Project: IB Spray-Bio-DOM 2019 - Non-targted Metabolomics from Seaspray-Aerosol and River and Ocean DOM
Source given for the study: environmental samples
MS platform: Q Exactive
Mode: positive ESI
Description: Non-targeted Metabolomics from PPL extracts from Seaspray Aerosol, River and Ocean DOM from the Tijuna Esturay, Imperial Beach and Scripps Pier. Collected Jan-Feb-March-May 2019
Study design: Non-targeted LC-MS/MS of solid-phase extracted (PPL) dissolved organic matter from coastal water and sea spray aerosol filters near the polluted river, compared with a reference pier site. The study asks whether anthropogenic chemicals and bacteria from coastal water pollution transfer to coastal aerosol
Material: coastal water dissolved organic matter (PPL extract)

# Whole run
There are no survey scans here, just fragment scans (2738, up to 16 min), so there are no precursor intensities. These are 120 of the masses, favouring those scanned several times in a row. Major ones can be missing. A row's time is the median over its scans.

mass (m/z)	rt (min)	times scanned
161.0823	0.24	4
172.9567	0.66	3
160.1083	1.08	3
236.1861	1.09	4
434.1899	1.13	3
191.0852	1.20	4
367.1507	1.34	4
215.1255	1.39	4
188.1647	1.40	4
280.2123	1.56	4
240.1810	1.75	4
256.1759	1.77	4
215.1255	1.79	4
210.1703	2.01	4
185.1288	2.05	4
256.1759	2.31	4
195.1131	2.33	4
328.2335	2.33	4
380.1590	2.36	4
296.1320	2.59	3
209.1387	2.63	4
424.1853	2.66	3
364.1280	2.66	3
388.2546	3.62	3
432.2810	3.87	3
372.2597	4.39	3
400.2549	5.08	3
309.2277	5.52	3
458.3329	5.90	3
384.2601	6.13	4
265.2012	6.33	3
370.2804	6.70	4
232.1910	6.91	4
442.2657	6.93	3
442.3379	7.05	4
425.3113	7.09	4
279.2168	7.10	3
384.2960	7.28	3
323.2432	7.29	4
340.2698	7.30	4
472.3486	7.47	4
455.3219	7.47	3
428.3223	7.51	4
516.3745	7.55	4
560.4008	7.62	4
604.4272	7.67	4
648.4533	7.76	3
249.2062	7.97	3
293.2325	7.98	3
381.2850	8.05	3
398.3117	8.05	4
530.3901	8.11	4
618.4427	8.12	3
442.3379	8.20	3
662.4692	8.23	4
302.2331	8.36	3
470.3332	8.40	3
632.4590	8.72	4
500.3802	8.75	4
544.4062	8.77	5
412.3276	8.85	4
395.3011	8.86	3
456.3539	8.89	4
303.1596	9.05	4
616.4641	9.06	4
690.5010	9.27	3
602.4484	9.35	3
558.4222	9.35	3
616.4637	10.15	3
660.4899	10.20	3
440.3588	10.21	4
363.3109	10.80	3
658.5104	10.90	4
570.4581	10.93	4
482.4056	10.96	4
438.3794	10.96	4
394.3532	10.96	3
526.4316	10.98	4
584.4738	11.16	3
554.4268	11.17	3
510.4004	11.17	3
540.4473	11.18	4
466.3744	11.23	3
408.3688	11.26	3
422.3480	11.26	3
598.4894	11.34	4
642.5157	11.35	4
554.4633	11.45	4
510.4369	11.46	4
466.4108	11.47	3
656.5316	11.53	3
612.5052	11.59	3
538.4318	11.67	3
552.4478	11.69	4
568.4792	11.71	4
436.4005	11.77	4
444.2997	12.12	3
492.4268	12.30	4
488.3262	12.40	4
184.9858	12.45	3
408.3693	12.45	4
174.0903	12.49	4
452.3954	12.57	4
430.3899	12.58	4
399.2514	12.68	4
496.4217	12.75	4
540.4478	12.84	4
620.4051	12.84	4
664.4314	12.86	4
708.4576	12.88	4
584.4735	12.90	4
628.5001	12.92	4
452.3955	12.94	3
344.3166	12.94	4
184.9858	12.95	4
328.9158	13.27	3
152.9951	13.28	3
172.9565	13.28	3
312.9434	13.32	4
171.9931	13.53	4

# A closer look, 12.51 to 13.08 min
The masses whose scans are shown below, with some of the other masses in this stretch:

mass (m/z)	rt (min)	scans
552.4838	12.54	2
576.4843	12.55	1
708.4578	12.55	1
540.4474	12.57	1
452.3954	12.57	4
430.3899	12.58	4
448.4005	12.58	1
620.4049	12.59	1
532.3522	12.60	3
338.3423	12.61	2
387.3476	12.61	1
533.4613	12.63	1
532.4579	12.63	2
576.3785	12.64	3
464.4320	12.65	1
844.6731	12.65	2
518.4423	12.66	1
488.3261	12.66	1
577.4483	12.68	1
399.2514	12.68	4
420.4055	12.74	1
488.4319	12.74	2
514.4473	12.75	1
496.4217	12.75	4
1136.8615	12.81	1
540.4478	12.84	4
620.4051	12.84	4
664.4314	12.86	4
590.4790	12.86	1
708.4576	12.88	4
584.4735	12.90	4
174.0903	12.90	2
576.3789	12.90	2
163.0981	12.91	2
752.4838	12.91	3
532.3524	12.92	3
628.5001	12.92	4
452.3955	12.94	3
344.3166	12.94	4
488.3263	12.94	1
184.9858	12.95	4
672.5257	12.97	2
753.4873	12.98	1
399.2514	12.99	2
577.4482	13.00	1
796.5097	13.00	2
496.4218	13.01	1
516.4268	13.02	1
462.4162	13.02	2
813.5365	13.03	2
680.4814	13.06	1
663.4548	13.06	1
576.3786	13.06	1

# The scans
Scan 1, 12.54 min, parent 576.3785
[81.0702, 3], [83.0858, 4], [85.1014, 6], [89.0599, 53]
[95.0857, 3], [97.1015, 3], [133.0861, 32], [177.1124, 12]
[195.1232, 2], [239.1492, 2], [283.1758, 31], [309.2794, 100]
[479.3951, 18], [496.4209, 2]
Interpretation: Ion C26H58NO10S+, likely [M+NH4]+ of C26H54O10S; structure open. Confidence 0.84.
Possible structures for C26H54O10S [M+NH4]+ (probability): CCCCCCCCCCCCCCOCCOCCOCCOCCOCCOCCOS(=O)(=O)O: 0.48 | something else: 0.52
Annotated peaks: 85.1014 C6H13+ | 89.0599 C4H9O2+ | 177.1124 C8H17O4+ | 283.1758 C12H27O7+ | 309.2794 C20H37O2+ | 479.3951 C26H55O7+ loss of H3NO3S

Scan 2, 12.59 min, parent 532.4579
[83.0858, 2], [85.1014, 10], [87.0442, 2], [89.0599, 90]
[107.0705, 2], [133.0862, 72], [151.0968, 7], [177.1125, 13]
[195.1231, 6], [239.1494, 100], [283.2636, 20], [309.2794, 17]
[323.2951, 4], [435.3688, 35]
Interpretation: Ion C30H62NO6+, likely [M+NH4]+ of C30H58O6; structure open. Confidence 0.84.
Annotated peaks: 85.1014 C6H13+ | 151.0968 C6H15O4+ | 195.1231 C8H19O5+ | 239.1494 C10H23O6+ | 283.2636 C18H35O2+ | 435.3688 C24H51O6+ loss of C6H11N

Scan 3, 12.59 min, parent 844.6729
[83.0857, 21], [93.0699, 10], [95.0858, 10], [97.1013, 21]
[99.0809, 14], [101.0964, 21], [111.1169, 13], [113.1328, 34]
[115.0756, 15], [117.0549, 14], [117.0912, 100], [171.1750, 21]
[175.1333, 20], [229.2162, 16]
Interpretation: Ion C44H94NO13+, likely [M+NH4]+ of C44H90O13; structure open. Confidence 0.89. Likely class: Organooxygen compounds.
Possible structures for C44H90O13 [M+NH4]+ (probability): CCCCCCCCOCC(C)OCC(C)OCC(C)OCC(C)OCC(C)OCC(C)OCC(C)OCC(C)OCC(C)OCC(C)OCC(C)OCC(C)O (in silico): 0.12 | something else: 0.88
Annotated peaks: 83.0857 C6H11+ | 93.0699 C7H9+ | 95.0858 C7H11+ | 97.1013 C7H13+ | 99.0809 C6H11O+ | 101.0964 C6H13O+ | 111.1169 C8H15+ | 113.1328 C8H17+ | 115.0756 C6H11O2+ | 117.0549 C5H9O3+ | 117.0912 C6H13O2+ | 171.1750 C11H23O+ | 175.1333 C9H19O3+ | 229.2162 C14H29O2+

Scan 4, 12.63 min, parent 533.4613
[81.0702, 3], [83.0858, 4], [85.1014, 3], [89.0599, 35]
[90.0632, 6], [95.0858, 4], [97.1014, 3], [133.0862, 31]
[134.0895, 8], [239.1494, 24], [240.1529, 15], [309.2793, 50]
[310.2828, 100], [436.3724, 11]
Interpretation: Tentative composition C30H62NO6+. The selected precursor is its M+1 isotope peak.

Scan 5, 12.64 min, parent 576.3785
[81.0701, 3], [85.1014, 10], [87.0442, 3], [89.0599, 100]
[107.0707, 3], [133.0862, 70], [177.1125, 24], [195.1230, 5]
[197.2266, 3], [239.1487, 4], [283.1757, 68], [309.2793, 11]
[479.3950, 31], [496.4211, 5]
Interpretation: Ion C26H58NO10S+, likely [M+NH4]+ of C26H54O10S; structure open. Confidence 0.89. Likely class: Organic sulfuric acids and derivatives.
Possible structures for C26H54O10S [M+NH4]+ (probability): CCCCCCCCCCCCCCOCCOCCOCCOCCOCCOCCOS(=O)(=O)O: 0.48 | something else: 0.52
Annotated peaks: 85.1014 C6H13+ | 89.0599 C4H9O2+ | 177.1125 C8H17O4+ | 195.1230 C8H19O5+ | 239.1487 C10H23O6+ | 283.1757 C12H27O7+ | 309.2793 C20H37O2+ | 479.3950 C26H55O7+ loss of H3NO3S

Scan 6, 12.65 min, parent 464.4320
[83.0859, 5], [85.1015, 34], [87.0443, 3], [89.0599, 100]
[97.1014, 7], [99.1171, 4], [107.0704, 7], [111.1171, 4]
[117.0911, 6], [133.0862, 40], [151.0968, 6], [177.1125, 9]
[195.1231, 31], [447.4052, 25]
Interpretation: Tentatively 2-[2-[2-(2-octadecoxyethoxy)ethoxy]ethoxy]ethanol, CCCCCCCCCCCCCCCCCCOCCOCCOCCOCCO or a related isomer (C26H54O5, [M+NH4]+). Confidence 0.69.
Annotated peaks: 83.0859 C6H11+ | 85.1015 C6H13+ | 97.1014 C7H13+ | 107.0704 C4H11O3+ | 117.0911 C6H13O2+ | 151.0968 C6H15O4+ | 195.1231 C8H19O5+ | 447.4052 C26H55O5+ loss of NH3

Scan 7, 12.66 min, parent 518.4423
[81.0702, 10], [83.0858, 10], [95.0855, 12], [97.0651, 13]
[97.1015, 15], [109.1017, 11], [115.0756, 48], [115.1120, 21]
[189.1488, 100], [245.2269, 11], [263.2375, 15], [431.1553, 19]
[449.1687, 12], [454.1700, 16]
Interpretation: Ion C29H60NO6+, likely [M+NH4]+ of C29H56O6; structure open. Confidence 0.94.
Annotated peaks: 81.0702 C6H9+ | 83.0858 C6H11+ | 95.0855 C7H11+ | 97.0651 C6H9O+ | 97.1015 C7H13+ | 109.1017 C8H13+ | 115.0756 C6H11O2+ | 115.1120 C7H15O+ | 189.1488 C10H21O3+ | 245.2269 C18H29+ | 263.2375 C18H31O+

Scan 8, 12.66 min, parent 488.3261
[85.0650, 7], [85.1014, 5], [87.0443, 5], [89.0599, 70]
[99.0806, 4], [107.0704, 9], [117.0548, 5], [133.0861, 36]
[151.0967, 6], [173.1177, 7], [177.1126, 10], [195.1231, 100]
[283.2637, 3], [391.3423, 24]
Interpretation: Tentatively CCCCCCCCCCCCCCOCCOCCOCCOCCOS(=O)(=O)O or a related isomer (C22H46O8S, [M+NH4]+). Confidence 0.63.
Annotated peaks: 85.0650 C5H9O+ | 85.1014 C6H13+ | 87.0443 C4H7O2+ | 89.0599 C4H9O2+ | 99.0806 C6H11O+ | 107.0704 C4H11O3+ | 117.0548 C5H9O3+ | 151.0967 C6H15O4+ | 173.1177 C9H17O3+ | 177.1126 C8H17O4+ | 195.1231 C8H19O5+ | 391.3423 C22H47O5+ loss of H3NO3S

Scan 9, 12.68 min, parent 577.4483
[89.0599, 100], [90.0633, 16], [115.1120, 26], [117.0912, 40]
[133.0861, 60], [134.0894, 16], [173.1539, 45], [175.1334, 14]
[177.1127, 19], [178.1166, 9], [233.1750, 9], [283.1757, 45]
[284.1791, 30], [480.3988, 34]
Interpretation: Fragments with one fitting formula: 173.1539 C10H21O2+, 117.0912 C6H13O2+, 115.1120 C7H15O+, 89.0599 C4H9O2+.

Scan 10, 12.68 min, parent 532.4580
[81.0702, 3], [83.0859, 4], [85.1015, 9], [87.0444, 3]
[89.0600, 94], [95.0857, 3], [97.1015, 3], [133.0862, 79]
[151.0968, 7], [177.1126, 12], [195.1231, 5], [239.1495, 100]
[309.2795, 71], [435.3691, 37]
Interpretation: Ion C30H62NO6+, likely [M+NH4]+ of C30H58O6; structure open. Confidence 0.84.
Annotated peaks: 85.1015 C6H13+ | 151.0968 C6H15O4+ | 195.1231 C8H19O5+ | 239.1495 C10H23O6+ | 435.3691 C24H51O6+ loss of C6H11N

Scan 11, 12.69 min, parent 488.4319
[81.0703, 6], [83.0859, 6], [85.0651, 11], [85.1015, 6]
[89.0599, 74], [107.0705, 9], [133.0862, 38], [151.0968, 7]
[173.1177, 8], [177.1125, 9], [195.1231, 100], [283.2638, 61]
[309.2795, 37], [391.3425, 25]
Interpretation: Tentative composition C28H58NO5+. Confidence 0.80.
Annotated peaks: 81.0703 C6H9+ | 83.0859 C6H11+ | 85.0651 C5H9O+ | 85.1015 C6H13+ | 107.0705 C4H11O3+ | 151.0968 C6H15O4+ | 173.1177 C9H17O3+ | 195.1231 C8H19O5+ | 283.2638 C18H35O2+ | 391.3425 C22H47O5+ loss of C6H11N

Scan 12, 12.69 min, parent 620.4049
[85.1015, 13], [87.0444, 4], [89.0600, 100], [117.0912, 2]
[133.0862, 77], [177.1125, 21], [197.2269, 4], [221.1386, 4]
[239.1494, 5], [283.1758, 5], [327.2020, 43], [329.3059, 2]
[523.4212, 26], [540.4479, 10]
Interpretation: [M+NH4]+ of C28H58O11S; probably CCCCCCCCCCCCCCOCCOCCOCCOCCOCCOCCOCCOS(=O)(=O)O or a near isomer. Confidence 0.71. Likely class: Organic sulfuric acids and derivatives.
Annotated peaks: 85.1015 C6H13+ | 89.0600 C4H9O2+ | 177.1125 C8H17O4+ | 197.2269 C14H29+ | 221.1386 C10H21O5+ | 239.1494 C10H23O6+ | 283.1758 C12H27O7+ | 327.2020 C14H31O8+ | 523.4212 C28H59O8+ loss of H3NO3S

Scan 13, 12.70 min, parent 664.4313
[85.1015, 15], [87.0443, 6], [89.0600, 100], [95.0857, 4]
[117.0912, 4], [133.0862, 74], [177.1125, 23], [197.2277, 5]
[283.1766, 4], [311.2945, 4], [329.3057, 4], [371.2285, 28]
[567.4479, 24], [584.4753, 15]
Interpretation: Tentatively CCCCCCCCCCCCCCOCCOCCOCCOCCOCCOCCOCCOCCOS(=O)(=O)O or a related isomer (C30H62O12S, [M+NH4]+). Confidence 0.68. Likely class: Organic sulfuric acids and derivatives.
Annotated peaks: 85.1015 C6H13+ | 87.0443 C4H7O2+ | 89.0600 C4H9O2+ | 177.1125 C8H17O4+ | 371.2285 C16H35O9+ | 567.4479 C30H63O9+ loss of H3NO3S

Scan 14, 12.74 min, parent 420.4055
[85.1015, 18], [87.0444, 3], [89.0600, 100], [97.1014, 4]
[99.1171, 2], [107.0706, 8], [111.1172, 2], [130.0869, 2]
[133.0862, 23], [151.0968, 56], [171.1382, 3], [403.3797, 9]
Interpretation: Tentatively 2-[2-(2-octadecoxyethoxy)ethoxy]ethanol, CCCCCCCCCCCCCCCCCCOCCOCCOCCO or a related isomer (C24H50O4, [M+NH4]+). Confidence 0.65. Likely class: Organooxygen compounds.
Annotated peaks: 85.1015 C6H13+ | 107.0706 C4H11O3+ | 151.0968 C6H15O4+ | 403.3797 C24H51O4+ loss of NH3

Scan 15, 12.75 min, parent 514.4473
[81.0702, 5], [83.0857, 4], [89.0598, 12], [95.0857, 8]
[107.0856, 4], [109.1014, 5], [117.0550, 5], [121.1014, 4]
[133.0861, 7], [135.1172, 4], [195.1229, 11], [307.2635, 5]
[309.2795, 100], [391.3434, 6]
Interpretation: Tentative composition C30H60NO5+. Confidence 0.82.
Annotated peaks: 81.0702 C6H9+ | 83.0857 C6H11+ | 95.0857 C7H11+ | 107.0856 C8H11+ | 109.1014 C8H13+ | 117.0550 C5H9O3+ | 195.1229 C8H19O5+ | 309.2795 C20H37O2+ | 391.3434 C22H47O5+

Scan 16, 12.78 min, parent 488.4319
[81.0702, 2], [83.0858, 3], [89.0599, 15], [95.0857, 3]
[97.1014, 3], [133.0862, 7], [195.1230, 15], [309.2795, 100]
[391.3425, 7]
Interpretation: Tentative composition C28H58NO5+. Some main peaks are unassigned, so the spectrum may be mixed.

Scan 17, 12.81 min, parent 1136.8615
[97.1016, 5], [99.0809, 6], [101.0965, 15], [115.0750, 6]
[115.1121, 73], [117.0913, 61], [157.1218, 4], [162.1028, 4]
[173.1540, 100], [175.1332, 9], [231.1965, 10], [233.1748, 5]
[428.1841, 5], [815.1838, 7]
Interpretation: Fragments with one fitting formula: 173.1540 C10H21O2+, 117.0913 C6H13O2+, 115.1121 C7H15O+, 115.0750 C6H11O2+, 101.0965 C6H13O+, 99.0809 C6H11O+, 97.1016 C7H13+.

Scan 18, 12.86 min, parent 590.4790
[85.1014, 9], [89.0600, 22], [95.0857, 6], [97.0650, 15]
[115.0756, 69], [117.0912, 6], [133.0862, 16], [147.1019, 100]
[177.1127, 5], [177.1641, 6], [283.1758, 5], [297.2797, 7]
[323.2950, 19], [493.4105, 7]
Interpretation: Tentative composition C36H64NO5+. Confidence 0.63.
Annotated peaks: 85.1014 C6H13+ | 95.0857 C7H11+ | 97.0650 C6H9O+ | 115.0756 C6H11O2+ | 117.0912 C6H13O2+ | 147.1019 C7H15O3+ | 177.1641 C13H21+ | 297.2797 C19H37O2+ | 323.2950 C21H39O2+

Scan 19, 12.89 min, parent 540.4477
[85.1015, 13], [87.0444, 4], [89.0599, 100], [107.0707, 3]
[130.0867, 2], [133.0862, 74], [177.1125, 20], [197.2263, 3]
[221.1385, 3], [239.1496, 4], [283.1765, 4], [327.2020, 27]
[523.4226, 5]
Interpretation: Ion C28H62NO8+, likely [M+NH4]+ of C28H58O8; structure open. Confidence 0.95. Likely class: Organooxygen compounds.
Possible structures for C28H58O8 [M+NH4]+ (probability): CCCCCCCCCCCCCCOCCOCCOCCOCCOCCOCCOCCO: 0.57 | something else: 0.43
Annotated peaks: 85.1015 C6H13+ | 87.0444 C4H7O2+ | 239.1496 C10H23O6+ | 283.1765 C12H27O7+ | 327.2020 C14H31O8+ | 523.4226 C28H59O8+ loss of NH3

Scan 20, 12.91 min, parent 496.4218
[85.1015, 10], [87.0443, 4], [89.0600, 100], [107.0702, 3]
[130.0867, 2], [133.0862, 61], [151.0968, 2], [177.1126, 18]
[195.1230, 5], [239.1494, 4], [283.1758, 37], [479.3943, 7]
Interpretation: Ion C26H58NO7+, likely [M+NH4]+ of C26H54O7; structure open. Confidence 0.91. Likely class: Organooxygen compounds.
Annotated peaks: 85.1015 C6H13+ | 195.1230 C8H19O5+ | 239.1494 C10H23O6+ | 283.1758 C12H27O7+ | 479.3943 C26H55O7+ loss of NH3

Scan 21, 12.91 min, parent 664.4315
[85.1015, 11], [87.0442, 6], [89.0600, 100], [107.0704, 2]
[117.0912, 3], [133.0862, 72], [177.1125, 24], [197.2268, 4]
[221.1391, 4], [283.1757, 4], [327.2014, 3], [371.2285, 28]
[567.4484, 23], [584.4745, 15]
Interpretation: Tentatively CCCCCCCCCCCCCCOCCOCCOCCOCCOCCOCCOCCOCCOS(=O)(=O)O or a related isomer (C30H62O12S, [M+NH4]+). Confidence 0.69. Likely class: Organic sulfuric acids and derivatives.
Annotated peaks: 85.1015 C6H13+ | 87.0442 C4H7O2+ | 89.0600 C4H9O2+ | 177.1125 C8H17O4+ | 221.1391 C10H21O5+ | 283.1757 C12H27O7+ | 371.2285 C16H35O9+ | 567.4484 C30H63O9+ loss of H3NO3S

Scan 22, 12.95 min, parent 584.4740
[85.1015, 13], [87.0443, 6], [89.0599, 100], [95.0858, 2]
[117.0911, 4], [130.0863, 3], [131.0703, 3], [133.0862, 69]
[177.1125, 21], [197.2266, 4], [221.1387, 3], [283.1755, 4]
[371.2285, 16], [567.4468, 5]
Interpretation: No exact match. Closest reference: Polidocanol, CCCCCCCCCCCCOCCOCCOCCOCCOCCOCCOCCOCCOCCO ([M+NH4]+ 600.4681), shifted by -15.9949 (-O). That gives C30H62O9 ([M+NH4]+). Treat the relationship as a lead only.
Annotated peaks: 85.1015 C6H13+ | 87.0443 C4H7O2+ | 89.0599 C4H9O2+ | 117.0911 C6H13O2+ | 131.0703 C6H11O3+ | 177.1125 C8H17O4+ | 197.2266 C14H29+ | 221.1387 C10H21O5+ | 283.1755 C12H27O7+ | 371.2285 C16H35O9+ | 567.4468 C30H63O9+ loss of NH3

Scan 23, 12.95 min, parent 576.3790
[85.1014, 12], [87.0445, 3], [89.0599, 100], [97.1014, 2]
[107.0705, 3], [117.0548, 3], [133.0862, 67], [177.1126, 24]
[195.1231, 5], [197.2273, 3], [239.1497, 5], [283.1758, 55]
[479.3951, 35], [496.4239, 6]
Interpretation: Tentatively CCCCCCCCCCCCCCOCCOCCOCCOCCOCCOCCOS(=O)(=O)O or a related isomer (C26H54O10S, [M+NH4]+). Confidence 0.53. Likely class: Organic sulfuric acids and derivatives.
Annotated peaks: 85.1014 C6H13+ | 89.0599 C4H9O2+ | 177.1126 C8H17O4+ | 195.1231 C8H19O5+ | 239.1497 C10H23O6+ | 283.1758 C12H27O7+ | 479.3951 C26H55O7+ loss of H3NO3S

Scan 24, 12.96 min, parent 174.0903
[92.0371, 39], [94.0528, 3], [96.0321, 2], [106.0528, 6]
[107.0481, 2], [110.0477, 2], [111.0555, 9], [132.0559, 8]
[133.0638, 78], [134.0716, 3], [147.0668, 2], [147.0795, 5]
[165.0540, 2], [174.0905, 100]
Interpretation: Fragments with one fitting formula: 132.0559 C7H6N3+.

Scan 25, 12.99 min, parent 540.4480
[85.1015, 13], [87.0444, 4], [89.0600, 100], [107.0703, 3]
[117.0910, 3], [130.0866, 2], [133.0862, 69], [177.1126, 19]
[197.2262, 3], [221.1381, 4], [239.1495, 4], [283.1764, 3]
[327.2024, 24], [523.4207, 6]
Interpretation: Ion C28H62NO8+, likely [M+NH4]+ of C28H58O8; structure open. Confidence 0.95. Likely class: Organooxygen compounds.
Possible structures for C28H58O8 [M+NH4]+ (probability): CCCCCCCCCCCCCCOCCOCCOCCOCCOCCOCCOCCO: 0.57 | something else: 0.43
Annotated peaks: 85.1015 C6H13+ | 239.1495 C10H23O6+ | 327.2024 C14H31O8+ | 523.4207 C28H59O8+ loss of NH3

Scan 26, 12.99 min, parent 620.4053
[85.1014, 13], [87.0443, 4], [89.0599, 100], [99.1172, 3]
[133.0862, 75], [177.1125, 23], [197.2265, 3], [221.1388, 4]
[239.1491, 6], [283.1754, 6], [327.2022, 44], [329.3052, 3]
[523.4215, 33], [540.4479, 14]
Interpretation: [M+NH4]+ of C28H58O11S; probably CCCCCCCCCCCCCCOCCOCCOCCOCCOCCOCCOCCOS(=O)(=O)O or a near isomer. Confidence 0.71. Likely class: Organic sulfuric acids and derivatives.
Annotated peaks: 85.1014 C6H13+ | 87.0443 C4H7O2+ | 89.0599 C4H9O2+ | 177.1125 C8H17O4+ | 221.1388 C10H21O5+ | 239.1491 C10H23O6+ | 283.1754 C12H27O7+ | 327.2022 C14H31O8+ | 523.4215 C28H59O8+ loss of H3NO3S

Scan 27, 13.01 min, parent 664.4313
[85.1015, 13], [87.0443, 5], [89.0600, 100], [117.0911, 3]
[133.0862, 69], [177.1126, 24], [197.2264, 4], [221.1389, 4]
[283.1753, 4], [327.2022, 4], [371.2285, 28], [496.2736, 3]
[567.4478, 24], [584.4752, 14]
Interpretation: Tentatively CCCCCCCCCCCCCCOCCOCCOCCOCCOCCOCCOCCOCCOS(=O)(=O)O or a related isomer (C30H62O12S, [M+NH4]+). Confidence 0.69. Likely class: Organic sulfuric acids and derivatives.
Annotated peaks: 85.1015 C6H13+ | 87.0443 C4H7O2+ | 89.0600 C4H9O2+ | 177.1126 C8H17O4+ | 197.2264 C14H29+ | 221.1389 C10H21O5+ | 327.2022 C14H31O8+ | 371.2285 C16H35O9+ | 567.4478 C30H63O9+ loss of H3NO3S

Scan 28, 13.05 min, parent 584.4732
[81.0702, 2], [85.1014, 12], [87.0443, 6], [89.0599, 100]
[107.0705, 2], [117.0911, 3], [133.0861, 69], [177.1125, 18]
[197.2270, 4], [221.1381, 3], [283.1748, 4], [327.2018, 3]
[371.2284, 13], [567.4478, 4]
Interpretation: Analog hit: Polidocanol | CCCCCCCCCCCCOCCOCCOCCOCCOCCOCCOCCOCCOCCO | [M+NH4]+ | delta -15.9949 | -O. Ion C30H66NO9+, neutral C30H62O9. Treat the relationship as a lead only.
Annotated peaks: 85.1014 C6H13+ | 87.0443 C4H7O2+ | 89.0599 C4H9O2+ | 107.0705 C4H11O3+ | 117.0911 C6H13O2+ | 177.1125 C8H17O4+ | 197.2270 C14H29+ | 221.1381 C10H21O5+ | 283.1748 C12H27O7+ | 327.2018 C14H31O8+ | 371.2284 C16H35O9+ | 567.4478 C30H63O9+ loss of NH3

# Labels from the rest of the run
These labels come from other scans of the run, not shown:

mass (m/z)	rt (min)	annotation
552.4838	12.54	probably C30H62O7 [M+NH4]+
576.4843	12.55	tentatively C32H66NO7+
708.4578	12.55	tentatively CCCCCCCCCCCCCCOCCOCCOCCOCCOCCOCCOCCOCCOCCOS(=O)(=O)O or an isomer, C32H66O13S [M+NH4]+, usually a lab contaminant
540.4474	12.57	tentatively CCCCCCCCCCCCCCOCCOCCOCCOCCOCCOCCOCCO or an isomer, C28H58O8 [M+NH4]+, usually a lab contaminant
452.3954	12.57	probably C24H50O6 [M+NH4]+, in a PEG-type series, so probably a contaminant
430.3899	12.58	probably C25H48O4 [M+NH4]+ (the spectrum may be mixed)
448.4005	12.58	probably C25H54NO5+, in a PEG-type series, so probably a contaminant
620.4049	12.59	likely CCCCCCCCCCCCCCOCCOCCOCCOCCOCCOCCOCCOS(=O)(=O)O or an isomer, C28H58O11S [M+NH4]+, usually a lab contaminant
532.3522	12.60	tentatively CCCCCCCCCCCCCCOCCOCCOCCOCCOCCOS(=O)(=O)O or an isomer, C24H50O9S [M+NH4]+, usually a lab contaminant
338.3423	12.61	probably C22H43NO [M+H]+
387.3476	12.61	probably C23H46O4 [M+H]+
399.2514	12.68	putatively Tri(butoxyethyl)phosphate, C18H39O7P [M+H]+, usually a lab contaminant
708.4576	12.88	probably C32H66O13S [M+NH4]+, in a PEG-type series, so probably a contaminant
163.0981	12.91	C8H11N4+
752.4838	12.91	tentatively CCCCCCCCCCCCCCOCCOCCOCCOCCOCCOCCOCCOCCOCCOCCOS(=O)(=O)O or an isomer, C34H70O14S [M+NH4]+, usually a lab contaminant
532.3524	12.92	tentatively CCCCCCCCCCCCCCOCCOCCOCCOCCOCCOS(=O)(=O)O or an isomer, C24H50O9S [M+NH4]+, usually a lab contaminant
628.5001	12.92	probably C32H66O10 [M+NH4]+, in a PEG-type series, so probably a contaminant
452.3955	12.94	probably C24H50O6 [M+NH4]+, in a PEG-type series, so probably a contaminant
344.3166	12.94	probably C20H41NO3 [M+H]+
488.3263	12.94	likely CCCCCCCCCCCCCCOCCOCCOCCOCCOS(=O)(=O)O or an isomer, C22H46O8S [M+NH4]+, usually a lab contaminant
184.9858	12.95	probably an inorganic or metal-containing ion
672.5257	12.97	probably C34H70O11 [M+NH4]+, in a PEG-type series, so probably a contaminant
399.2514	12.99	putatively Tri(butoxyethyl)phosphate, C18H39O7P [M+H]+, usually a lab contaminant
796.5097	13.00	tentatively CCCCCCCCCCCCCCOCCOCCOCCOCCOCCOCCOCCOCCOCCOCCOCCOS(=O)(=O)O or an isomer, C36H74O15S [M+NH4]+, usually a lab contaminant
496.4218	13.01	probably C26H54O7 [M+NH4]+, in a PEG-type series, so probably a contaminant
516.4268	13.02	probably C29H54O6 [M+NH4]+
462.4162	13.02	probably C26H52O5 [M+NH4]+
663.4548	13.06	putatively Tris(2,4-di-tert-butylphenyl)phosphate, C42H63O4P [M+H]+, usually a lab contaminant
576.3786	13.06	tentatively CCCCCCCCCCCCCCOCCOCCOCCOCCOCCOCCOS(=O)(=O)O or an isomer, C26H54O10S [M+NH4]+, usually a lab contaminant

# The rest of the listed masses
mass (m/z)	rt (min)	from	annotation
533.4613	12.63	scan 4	perhaps an isotope peak of C30H62NO6+
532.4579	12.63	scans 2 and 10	probably C30H58O6 [M+NH4]+
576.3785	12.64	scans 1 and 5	probably C26H54O10S [M+NH4]+, in a PEG-type series, so probably a contaminant
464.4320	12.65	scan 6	tentatively 2-[2-[2-(2-octadecoxyethoxy)ethoxy]ethoxy]ethanol or an isomer, C26H54O5 [M+NH4]+, usually a lab contaminant
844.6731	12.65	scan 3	probably C44H90O13 [M+NH4]+
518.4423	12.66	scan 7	probably C29H56O6 [M+NH4]+
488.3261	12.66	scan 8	tentatively CCCCCCCCCCCCCCOCCOCCOCCOCCOS(=O)(=O)O or an isomer, C22H46O8S [M+NH4]+, usually a lab contaminant
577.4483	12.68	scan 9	unassigned
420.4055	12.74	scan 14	tentatively 2-[2-(2-octadecoxyethoxy)ethoxy]ethanol or an isomer, C24H50O4 [M+NH4]+, usually a lab contaminant
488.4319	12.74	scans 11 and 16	tentatively C28H58NO5+
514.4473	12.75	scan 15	tentatively C30H60NO5+
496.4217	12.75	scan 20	probably C26H54O7 [M+NH4]+, in a PEG-type series, so probably a contaminant
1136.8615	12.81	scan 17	unassigned
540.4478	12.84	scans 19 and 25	probably C28H58O8 [M+NH4]+, in a PEG-type series, so probably a contaminant
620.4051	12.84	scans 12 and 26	likely CCCCCCCCCCCCCCOCCOCCOCCOCCOCCOCCOCCOS(=O)(=O)O or an isomer, C28H58O11S [M+NH4]+, usually a lab contaminant
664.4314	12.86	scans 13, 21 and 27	tentatively CCCCCCCCCCCCCCOCCOCCOCCOCCOCCOCCOCCOCCOS(=O)(=O)O or an isomer, C30H62O12S [M+NH4]+, usually a lab contaminant
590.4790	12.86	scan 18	tentatively C36H64NO5+
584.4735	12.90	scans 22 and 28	probably C30H62O9 [M+NH4]+, in a PEG-type series, so probably a contaminant
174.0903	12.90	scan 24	unassigned
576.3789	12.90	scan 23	tentatively CCCCCCCCCCCCCCOCCOCCOCCOCCOCCOCCOS(=O)(=O)O or an isomer, C26H54O10S [M+NH4]+, usually a lab contaminant
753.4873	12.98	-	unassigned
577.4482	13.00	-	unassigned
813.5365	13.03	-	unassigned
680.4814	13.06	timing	probably [M+NH4]+ of the molecule that gives 663.4548 (putatively Tris(2,4-di-tert-butylphenyl)phosphate), usually a lab contaminant

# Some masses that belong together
- At 13.06 min, 2 masses probably come from one molecule, putatively Tris(2,4-di-tert-butylphenyl)phosphate (C42H63O4P), usually a lab contaminant: 663.4548 [M+H]+ and 680.4814 [M+NH4]+.